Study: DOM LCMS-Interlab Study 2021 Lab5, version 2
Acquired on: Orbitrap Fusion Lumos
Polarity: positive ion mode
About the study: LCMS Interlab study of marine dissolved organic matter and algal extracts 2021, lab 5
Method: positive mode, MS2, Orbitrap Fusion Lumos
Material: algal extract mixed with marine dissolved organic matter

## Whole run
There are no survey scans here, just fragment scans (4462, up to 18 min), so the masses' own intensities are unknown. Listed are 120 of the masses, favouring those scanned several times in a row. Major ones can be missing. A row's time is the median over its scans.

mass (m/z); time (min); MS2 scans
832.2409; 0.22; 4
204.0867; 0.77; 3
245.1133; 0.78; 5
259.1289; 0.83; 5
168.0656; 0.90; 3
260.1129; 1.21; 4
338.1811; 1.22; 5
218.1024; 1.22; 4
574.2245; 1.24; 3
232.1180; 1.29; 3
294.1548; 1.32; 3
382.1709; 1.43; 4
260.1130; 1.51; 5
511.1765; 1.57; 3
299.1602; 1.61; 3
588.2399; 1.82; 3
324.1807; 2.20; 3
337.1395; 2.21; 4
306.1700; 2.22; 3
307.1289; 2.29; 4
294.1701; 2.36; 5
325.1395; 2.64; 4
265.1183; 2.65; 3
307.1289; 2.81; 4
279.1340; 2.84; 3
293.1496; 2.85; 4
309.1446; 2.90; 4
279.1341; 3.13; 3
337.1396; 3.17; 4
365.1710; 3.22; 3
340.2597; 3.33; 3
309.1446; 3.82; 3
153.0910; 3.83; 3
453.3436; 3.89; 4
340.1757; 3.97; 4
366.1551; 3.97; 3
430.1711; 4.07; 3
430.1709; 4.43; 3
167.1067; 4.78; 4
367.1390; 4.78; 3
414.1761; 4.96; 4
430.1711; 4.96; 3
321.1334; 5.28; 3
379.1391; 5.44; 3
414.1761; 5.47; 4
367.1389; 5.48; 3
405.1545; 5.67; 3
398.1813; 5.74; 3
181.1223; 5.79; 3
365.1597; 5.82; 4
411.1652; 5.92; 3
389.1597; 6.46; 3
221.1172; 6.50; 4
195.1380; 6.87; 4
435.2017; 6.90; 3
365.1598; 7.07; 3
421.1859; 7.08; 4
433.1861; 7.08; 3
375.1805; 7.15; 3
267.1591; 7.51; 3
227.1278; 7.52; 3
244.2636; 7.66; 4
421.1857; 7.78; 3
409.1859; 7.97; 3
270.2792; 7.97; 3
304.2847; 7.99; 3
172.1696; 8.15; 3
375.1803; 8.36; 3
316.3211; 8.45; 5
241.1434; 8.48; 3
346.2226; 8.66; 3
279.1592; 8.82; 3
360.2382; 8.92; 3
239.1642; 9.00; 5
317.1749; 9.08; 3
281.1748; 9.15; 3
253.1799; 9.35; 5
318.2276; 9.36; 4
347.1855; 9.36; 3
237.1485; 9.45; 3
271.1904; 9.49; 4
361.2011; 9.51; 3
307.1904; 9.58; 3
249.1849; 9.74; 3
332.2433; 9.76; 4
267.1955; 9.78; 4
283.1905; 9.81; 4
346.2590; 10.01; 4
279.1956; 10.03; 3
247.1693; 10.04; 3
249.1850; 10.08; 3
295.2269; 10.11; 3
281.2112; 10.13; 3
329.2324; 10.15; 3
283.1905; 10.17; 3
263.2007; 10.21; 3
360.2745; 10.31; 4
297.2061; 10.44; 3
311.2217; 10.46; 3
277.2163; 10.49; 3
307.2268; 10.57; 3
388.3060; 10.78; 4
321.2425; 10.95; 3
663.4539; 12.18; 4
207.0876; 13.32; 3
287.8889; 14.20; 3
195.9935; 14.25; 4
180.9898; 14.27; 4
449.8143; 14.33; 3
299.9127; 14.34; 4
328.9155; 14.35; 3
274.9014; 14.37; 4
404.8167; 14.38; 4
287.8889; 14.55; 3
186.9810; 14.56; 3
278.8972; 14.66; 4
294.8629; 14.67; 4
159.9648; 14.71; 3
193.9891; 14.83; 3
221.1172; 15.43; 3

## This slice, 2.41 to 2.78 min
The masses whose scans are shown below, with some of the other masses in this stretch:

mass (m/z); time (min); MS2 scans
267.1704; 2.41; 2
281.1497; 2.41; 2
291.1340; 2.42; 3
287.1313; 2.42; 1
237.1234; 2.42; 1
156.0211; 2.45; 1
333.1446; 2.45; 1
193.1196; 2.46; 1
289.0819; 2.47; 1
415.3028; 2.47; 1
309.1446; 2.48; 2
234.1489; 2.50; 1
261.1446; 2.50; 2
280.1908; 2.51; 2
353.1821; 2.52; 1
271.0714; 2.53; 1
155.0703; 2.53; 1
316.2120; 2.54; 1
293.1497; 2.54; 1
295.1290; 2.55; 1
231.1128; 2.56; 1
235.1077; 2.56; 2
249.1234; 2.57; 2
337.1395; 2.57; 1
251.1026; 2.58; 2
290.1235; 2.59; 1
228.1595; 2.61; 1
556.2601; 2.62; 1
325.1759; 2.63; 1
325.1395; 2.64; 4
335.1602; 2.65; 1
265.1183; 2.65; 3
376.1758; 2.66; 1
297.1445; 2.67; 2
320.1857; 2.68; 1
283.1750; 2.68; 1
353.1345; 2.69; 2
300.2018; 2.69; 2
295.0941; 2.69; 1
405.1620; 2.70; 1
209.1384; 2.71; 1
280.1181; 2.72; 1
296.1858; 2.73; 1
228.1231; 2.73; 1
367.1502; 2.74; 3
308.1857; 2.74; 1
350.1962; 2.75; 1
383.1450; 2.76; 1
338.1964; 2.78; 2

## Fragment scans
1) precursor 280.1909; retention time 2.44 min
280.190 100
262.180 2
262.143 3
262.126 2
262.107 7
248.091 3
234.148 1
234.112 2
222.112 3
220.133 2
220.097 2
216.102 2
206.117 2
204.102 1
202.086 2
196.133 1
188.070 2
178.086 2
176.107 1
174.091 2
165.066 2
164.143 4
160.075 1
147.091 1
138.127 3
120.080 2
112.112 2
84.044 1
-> Ion formula C16H26NO3+; adduct and structure open.

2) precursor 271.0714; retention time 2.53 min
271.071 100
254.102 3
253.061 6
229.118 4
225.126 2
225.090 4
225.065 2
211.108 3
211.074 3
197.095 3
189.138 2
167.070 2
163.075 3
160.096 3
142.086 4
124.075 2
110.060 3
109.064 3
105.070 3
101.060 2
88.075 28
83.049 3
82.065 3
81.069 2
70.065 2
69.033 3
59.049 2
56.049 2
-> Tentative composition C14H11N2O4+.

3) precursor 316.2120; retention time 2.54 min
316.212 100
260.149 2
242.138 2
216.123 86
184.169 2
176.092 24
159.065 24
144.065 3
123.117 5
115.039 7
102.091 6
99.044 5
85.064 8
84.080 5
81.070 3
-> [M+H]+ of C16H29NO5; best candidate, uncertain: COC(=O)CCC(=O)OCCN1C(C)(C)CC(O)CC1(C)C.
Peaks: 84.080: C5H10N+ | 85.064: C5H9O+ | 99.044: C5H7O2+ | 102.091: C5H12NO+ | 115.039: C5H7O3+ | 123.117: C9H15+ | 159.065: C7H11O4+ | 176.092: C7H14NO4+ | 216.123: C10H18NO4+ | 316.212: precursor
Candidates for C16H29NO5 [M+H]+, with the chance of each: COC(=O)CCC(=O)OCCN1C(C)(C)CC(O)CC1(C)C (0.65) | C=C(CC(=O)OC)OOCCN1C(C)(C)CC(O)CC1(C)C (0.06) | COC(=O)CCC(=O)OCCN1C(C)(C)CCC(O)C1(C)C (0.03) | something else (0.26)

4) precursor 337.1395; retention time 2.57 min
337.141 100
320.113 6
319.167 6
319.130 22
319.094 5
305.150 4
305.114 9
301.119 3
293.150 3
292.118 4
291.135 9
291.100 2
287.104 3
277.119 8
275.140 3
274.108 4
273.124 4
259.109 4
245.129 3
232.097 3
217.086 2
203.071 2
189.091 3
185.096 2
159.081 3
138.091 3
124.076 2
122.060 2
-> Tentative composition C16H21N2O6+.

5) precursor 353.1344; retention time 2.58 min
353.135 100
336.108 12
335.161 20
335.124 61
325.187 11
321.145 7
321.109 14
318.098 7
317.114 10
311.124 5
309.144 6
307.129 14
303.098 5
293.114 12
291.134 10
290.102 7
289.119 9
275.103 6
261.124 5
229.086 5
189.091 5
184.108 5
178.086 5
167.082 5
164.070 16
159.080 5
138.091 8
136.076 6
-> Tentative composition C16H21N2O7+.

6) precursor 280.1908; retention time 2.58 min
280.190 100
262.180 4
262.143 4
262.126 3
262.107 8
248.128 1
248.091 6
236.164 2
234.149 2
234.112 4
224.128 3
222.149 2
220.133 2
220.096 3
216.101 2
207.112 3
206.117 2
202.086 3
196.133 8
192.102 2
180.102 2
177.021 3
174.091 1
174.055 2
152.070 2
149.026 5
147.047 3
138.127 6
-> Tentative composition C16H26NO3+.

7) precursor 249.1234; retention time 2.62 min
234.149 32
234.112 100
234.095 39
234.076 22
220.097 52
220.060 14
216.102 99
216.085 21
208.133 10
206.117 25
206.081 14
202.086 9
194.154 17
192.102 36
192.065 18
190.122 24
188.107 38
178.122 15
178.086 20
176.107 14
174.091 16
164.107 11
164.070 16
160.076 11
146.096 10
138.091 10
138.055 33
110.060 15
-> Ion formula C13H17N2O3+; adduct and structure open. A better scan would help confirm this.
Peaks: 110.060: C6H8NO+ | 138.055: C7H8NO2+ | 138.091: C8H12NO+ | 146.096: C10H12N+ | 160.076: C10H10NO+ | 164.070: C9H10NO2+ | 164.107: C10H14NO+ | 174.091: C11H12NO+ | 176.107: C11H14NO+ | 178.086: C10H12NO2+ | 178.122: C11H16NO+ | 188.107: C12H14NO+ | 190.122: C12H16NO+ | 192.065: C10H10NO3+ | 192.102: C11H14NO2+ | 202.086: C12H12NO2+ | 206.081: C11H12NO3+ | 206.117: C12H16NO2+ | 220.097: C12H14NO3+

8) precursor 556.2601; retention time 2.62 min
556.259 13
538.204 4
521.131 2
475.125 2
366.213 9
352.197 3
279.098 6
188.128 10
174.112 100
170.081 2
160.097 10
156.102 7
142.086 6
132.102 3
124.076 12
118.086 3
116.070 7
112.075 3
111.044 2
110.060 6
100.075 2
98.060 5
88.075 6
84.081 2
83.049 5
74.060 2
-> C23H42NO14+; most likely C23H41NO14 as [M+H]+. No structure assigned.
Peaks: 83.049: C5H7O+ | 88.075: C4H10NO+ | 98.060: C5H8NO+ | 110.060: C6H8NO+ | 116.070: C5H10NO2+ | 124.076: C7H10NO+ | 142.086: C7H12NO2+ | 156.102: C8H14NO2+ | 160.097: C7H14NO3+ | 174.112: C8H16NO3+ | 188.128: C9H18NO3+ | 556.259: precursor

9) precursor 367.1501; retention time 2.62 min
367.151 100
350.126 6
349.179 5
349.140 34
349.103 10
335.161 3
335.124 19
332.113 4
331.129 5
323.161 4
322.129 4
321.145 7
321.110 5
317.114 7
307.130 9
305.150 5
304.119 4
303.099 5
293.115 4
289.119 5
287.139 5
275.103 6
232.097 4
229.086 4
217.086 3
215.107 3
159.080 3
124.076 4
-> Neutral losses: 2 H2O to 331.129. Fragments with one fitting formula: 124.076 C7H10NO+.

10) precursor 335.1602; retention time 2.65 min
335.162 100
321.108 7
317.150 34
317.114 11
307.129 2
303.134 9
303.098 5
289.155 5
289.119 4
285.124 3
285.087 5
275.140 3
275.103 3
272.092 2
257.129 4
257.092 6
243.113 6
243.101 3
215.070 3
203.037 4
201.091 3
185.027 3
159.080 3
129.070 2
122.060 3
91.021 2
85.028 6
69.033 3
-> Neutral losses: CH4O to 303.134, C2H6O to 289.119. Fragments with one fitting formula: 129.070 C10H9+, 122.060 C7H8NO+, 85.028 C4H5O2+, 69.033 C4H5O+.

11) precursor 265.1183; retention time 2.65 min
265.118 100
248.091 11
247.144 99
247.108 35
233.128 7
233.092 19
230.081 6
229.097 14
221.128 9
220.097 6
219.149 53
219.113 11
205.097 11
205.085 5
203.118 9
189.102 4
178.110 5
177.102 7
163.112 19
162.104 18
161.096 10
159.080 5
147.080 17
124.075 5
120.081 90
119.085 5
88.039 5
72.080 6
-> Ion formula C13H17N2O4+; adduct and structure open. A better scan would help confirm this.
Peaks: 72.080: C4H10N+ | 88.039: C3H6NO2+ | 119.085: C9H11+ | 120.081: C8H10N+ | 124.075: C7H10NO+ | 147.080: C10H11O+ | 159.080: C11H11O+ | 161.096: C11H13O+ | 162.104: C11H14O+• | 163.112: C11H15O+ | 177.102: C10H13N2O+ | 189.102: C11H13N2O+ | 203.118: C12H15N2O+ | 205.085: C12H13O3+ | 205.097: C11H13N2O2+ | 219.113: C12H15N2O2+ | 220.097: C12H14NO3+ | 221.128: C12H17N2O2+ | 229.097: C13H13N2O2+ | 230.081: C13H12NO3+ | 233.092: C12H13N2O3+ | 247.108: C13H15N2O3+ | 248.091: C13H14NO4+ | 265.118: precursor

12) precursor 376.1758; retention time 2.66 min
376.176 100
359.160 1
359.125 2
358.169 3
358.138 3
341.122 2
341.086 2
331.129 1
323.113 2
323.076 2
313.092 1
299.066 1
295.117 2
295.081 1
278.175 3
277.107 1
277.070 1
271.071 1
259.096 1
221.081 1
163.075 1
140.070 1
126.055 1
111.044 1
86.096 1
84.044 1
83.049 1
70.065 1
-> Tentative composition C20H26NO6+. The call may need more than this one scan.

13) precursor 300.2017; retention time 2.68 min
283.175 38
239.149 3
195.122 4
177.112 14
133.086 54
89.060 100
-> C12H26O7, seen as [M+NH4]+; assigned to Hexaethylene glycol, OCCOCCOCCOCCOCCOCCO.
Peaks: 89.060: C4H9O2+ (*CCOCCO) | 133.086: C6H13O3+ (*CCOCCOCCO) | 283.175: C12H27O7+
Candidates for C12H26O7 [M+NH4]+, with the chance of each: Hexaethylene glycol, OCCOCCOCCOCCOCCOCCO (0.95) | something else (0.05)

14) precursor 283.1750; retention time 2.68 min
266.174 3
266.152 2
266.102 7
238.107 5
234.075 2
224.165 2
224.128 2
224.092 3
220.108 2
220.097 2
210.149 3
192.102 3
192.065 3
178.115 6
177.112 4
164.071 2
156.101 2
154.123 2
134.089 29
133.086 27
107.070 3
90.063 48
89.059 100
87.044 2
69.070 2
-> Appears at about the same time as scan 13, and the two masses fit one molecule, C12H26O7, as [M+NH4]+ there and [M+H]+ here. [M+H]+ of C12H26O7; best candidate, uncertain: Hexaethylene glycol, OCCOCCOCCOCCOCCOCCO.
Peaks: 89.059: C4H9O2+ | 133.086: C6H13O3+
Candidates for C12H26O7 [M+H]+, with the chance of each: Hexaethylene glycol, OCCOCCOCCOCCOCCOCCO (0.56) | something else (0.44)

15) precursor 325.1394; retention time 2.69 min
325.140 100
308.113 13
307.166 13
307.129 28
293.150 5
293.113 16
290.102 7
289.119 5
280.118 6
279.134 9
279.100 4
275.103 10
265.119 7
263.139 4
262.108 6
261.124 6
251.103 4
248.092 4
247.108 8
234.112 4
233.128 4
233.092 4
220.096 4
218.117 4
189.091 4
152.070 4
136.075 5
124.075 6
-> C15H21N2O6+; most likely C15H20N2O6 as [M+H]+. No structure assigned.
Peaks: 124.075: C7H10NO+ | 136.075: C8H10NO+ | 152.070: C8H10NO2+ | 189.091: C12H13O2+ | 218.117: C13H16NO2+ | 220.096: C12H14NO3+ | 233.092: C12H13N2O3+ | 233.128: C13H17N2O2+ | 234.112: C13H16NO3+ | 247.108: C13H15N2O3+ | 248.092: C13H14NO4+ | 261.124: C14H17N2O3+ | 262.108: C14H16NO4+ | 263.139: C14H19N2O3+ | 275.103: C14H15N2O4+ | 279.134: C14H19N2O4+ | 280.118: C14H18NO5+ | 289.119: C15H17N2O4+ | 290.102: C15H16NO5+ | 293.113: C14H17N2O5+ | 307.129: C15H19N2O5+ | 308.113: C15H18NO6+ | 325.140: precursor

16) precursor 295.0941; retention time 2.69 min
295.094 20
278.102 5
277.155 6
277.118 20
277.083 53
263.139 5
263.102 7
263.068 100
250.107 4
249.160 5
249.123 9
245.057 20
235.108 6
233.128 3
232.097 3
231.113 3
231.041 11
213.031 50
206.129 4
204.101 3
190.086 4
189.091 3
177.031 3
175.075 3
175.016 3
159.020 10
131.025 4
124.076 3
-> Neutral losses: H2O to 277.083, CH4O to 263.068. Candidate ion formulas, none certain: C11H20O7P+ 0.82; C16H16NaO4+ 0.16. The first would be C11H19O7P as [M+H]+. If C11H20O7P+: assigned product ions: 277.083 C11H18O6P+, 263.068 C10H16O6P+, 245.057 C10H14O5P+, 231.041 C9H12O5P+, 213.031 C9H10O4P+, 159.020 C6H8O3P+.

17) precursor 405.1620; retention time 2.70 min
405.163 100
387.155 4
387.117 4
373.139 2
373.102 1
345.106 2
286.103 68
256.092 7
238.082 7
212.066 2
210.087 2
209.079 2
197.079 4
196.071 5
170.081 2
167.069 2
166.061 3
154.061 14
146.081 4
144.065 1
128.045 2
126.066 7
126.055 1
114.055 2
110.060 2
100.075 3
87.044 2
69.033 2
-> Fragments with one fitting formula: 154.061 C6H8N3O2+, 146.081 C6H12NO3+, 126.066 C5H8N3O+. Candidate ion formulas, none certain: C15H25N4O9+ 0.45.

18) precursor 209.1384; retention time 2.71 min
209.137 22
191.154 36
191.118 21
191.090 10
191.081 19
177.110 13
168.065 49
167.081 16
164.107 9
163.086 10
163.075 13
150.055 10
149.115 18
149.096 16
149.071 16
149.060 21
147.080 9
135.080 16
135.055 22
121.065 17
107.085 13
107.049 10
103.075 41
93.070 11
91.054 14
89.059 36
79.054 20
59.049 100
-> C9H21O5+; most likely C9H20O5 as [M+H]+. No structure assigned.

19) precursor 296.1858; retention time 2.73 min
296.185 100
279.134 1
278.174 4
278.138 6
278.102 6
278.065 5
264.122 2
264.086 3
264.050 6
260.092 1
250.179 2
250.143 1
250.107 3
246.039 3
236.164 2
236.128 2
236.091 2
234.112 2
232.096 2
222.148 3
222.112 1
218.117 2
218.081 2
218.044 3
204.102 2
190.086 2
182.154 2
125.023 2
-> Tentative composition C16H26NO4+. A better scan would help confirm this.

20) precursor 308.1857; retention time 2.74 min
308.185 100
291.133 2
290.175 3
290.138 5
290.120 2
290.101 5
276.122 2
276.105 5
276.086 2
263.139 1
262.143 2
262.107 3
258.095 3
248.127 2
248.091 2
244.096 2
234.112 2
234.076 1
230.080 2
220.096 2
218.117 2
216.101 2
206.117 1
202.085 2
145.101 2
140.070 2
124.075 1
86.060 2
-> Tentative composition C17H26NO4+. A better scan would help confirm this.

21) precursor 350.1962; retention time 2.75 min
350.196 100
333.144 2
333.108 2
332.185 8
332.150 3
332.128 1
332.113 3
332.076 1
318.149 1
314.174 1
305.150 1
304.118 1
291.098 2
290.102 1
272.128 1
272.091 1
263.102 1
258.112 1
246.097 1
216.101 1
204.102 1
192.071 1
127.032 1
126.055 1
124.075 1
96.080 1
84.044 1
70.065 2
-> Tentative composition C19H28NO5+.

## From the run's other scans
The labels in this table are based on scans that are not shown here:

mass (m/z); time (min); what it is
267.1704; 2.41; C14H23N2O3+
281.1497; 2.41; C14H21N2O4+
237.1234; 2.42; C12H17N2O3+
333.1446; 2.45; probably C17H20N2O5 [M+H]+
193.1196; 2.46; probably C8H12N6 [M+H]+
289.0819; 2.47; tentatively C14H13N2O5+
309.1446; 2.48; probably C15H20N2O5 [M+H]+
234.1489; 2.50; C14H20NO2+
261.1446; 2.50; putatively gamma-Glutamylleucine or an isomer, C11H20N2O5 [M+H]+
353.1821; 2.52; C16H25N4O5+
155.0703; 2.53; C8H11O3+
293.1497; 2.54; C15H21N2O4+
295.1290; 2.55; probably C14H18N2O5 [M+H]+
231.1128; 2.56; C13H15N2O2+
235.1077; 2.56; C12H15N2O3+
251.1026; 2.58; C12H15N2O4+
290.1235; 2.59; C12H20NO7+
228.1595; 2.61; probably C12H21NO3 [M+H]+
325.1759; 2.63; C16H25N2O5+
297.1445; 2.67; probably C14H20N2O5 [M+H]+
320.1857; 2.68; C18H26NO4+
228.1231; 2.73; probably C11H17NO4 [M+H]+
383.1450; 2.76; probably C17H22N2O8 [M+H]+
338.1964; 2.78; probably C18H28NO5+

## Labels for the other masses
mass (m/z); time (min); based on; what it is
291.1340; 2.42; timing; probably [M+H-H2O]+ of the molecule that gives 309.1446 (C15H20N2O5)
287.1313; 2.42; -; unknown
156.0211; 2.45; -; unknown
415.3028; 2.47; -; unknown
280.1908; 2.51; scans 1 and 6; probably C16H26NO3+
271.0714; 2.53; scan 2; tentatively C14H11N2O4+
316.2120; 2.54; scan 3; tentatively COC(=O)CCC(=O)OCCN1C(C)(C)CC(O)CC1(C)C, C16H29NO5 [M+H]+, usually a lab contaminant
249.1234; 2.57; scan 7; probably C13H17N2O3+
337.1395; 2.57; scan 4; tentatively C16H21N2O6+
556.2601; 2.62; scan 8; probably C23H41NO14 [M+H]+
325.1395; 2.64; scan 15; probably C15H20N2O6 [M+H]+
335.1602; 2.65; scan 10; unknown
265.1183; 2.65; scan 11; probably C13H17N2O4+
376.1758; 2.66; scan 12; tentatively C20H26NO6+
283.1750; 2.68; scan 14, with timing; probably [M+H]+ of the molecule that gives 300.2018 (Hexaethylene glycol), usually a lab contaminant
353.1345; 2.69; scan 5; tentatively C16H21N2O7+
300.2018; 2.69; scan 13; Hexaethylene glycol, C12H26O7 [M+NH4]+, usually a lab contaminant
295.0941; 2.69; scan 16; unknown
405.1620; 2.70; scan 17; unknown
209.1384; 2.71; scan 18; probably C9H20O5 [M+H]+
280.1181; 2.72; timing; probably [M+H-NH3]+ of the molecule that gives 297.1445 (C14H20N2O5)
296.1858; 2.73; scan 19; tentatively C16H26NO4+
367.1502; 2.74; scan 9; unknown
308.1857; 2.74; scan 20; tentatively C17H26NO4+
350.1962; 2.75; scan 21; tentatively C19H28NO5+

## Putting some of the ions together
- At 2.48 min, 2 masses probably come from one molecule, C15H20N2O5: 309.1446 [M+H]+ and 291.1340 [M+H-H2O]+.
- At 2.67 min, 2 masses probably come from one molecule, C14H20N2O5: 297.1445 [M+H]+ and 280.1181 [M+H-NH3]+.
- At 2.69 min, 2 masses probably come from one molecule, Hexaethylene glycol (C12H26O7), usually a lab contaminant: 300.2018 [M+NH4]+ and 283.1750 [M+H]+.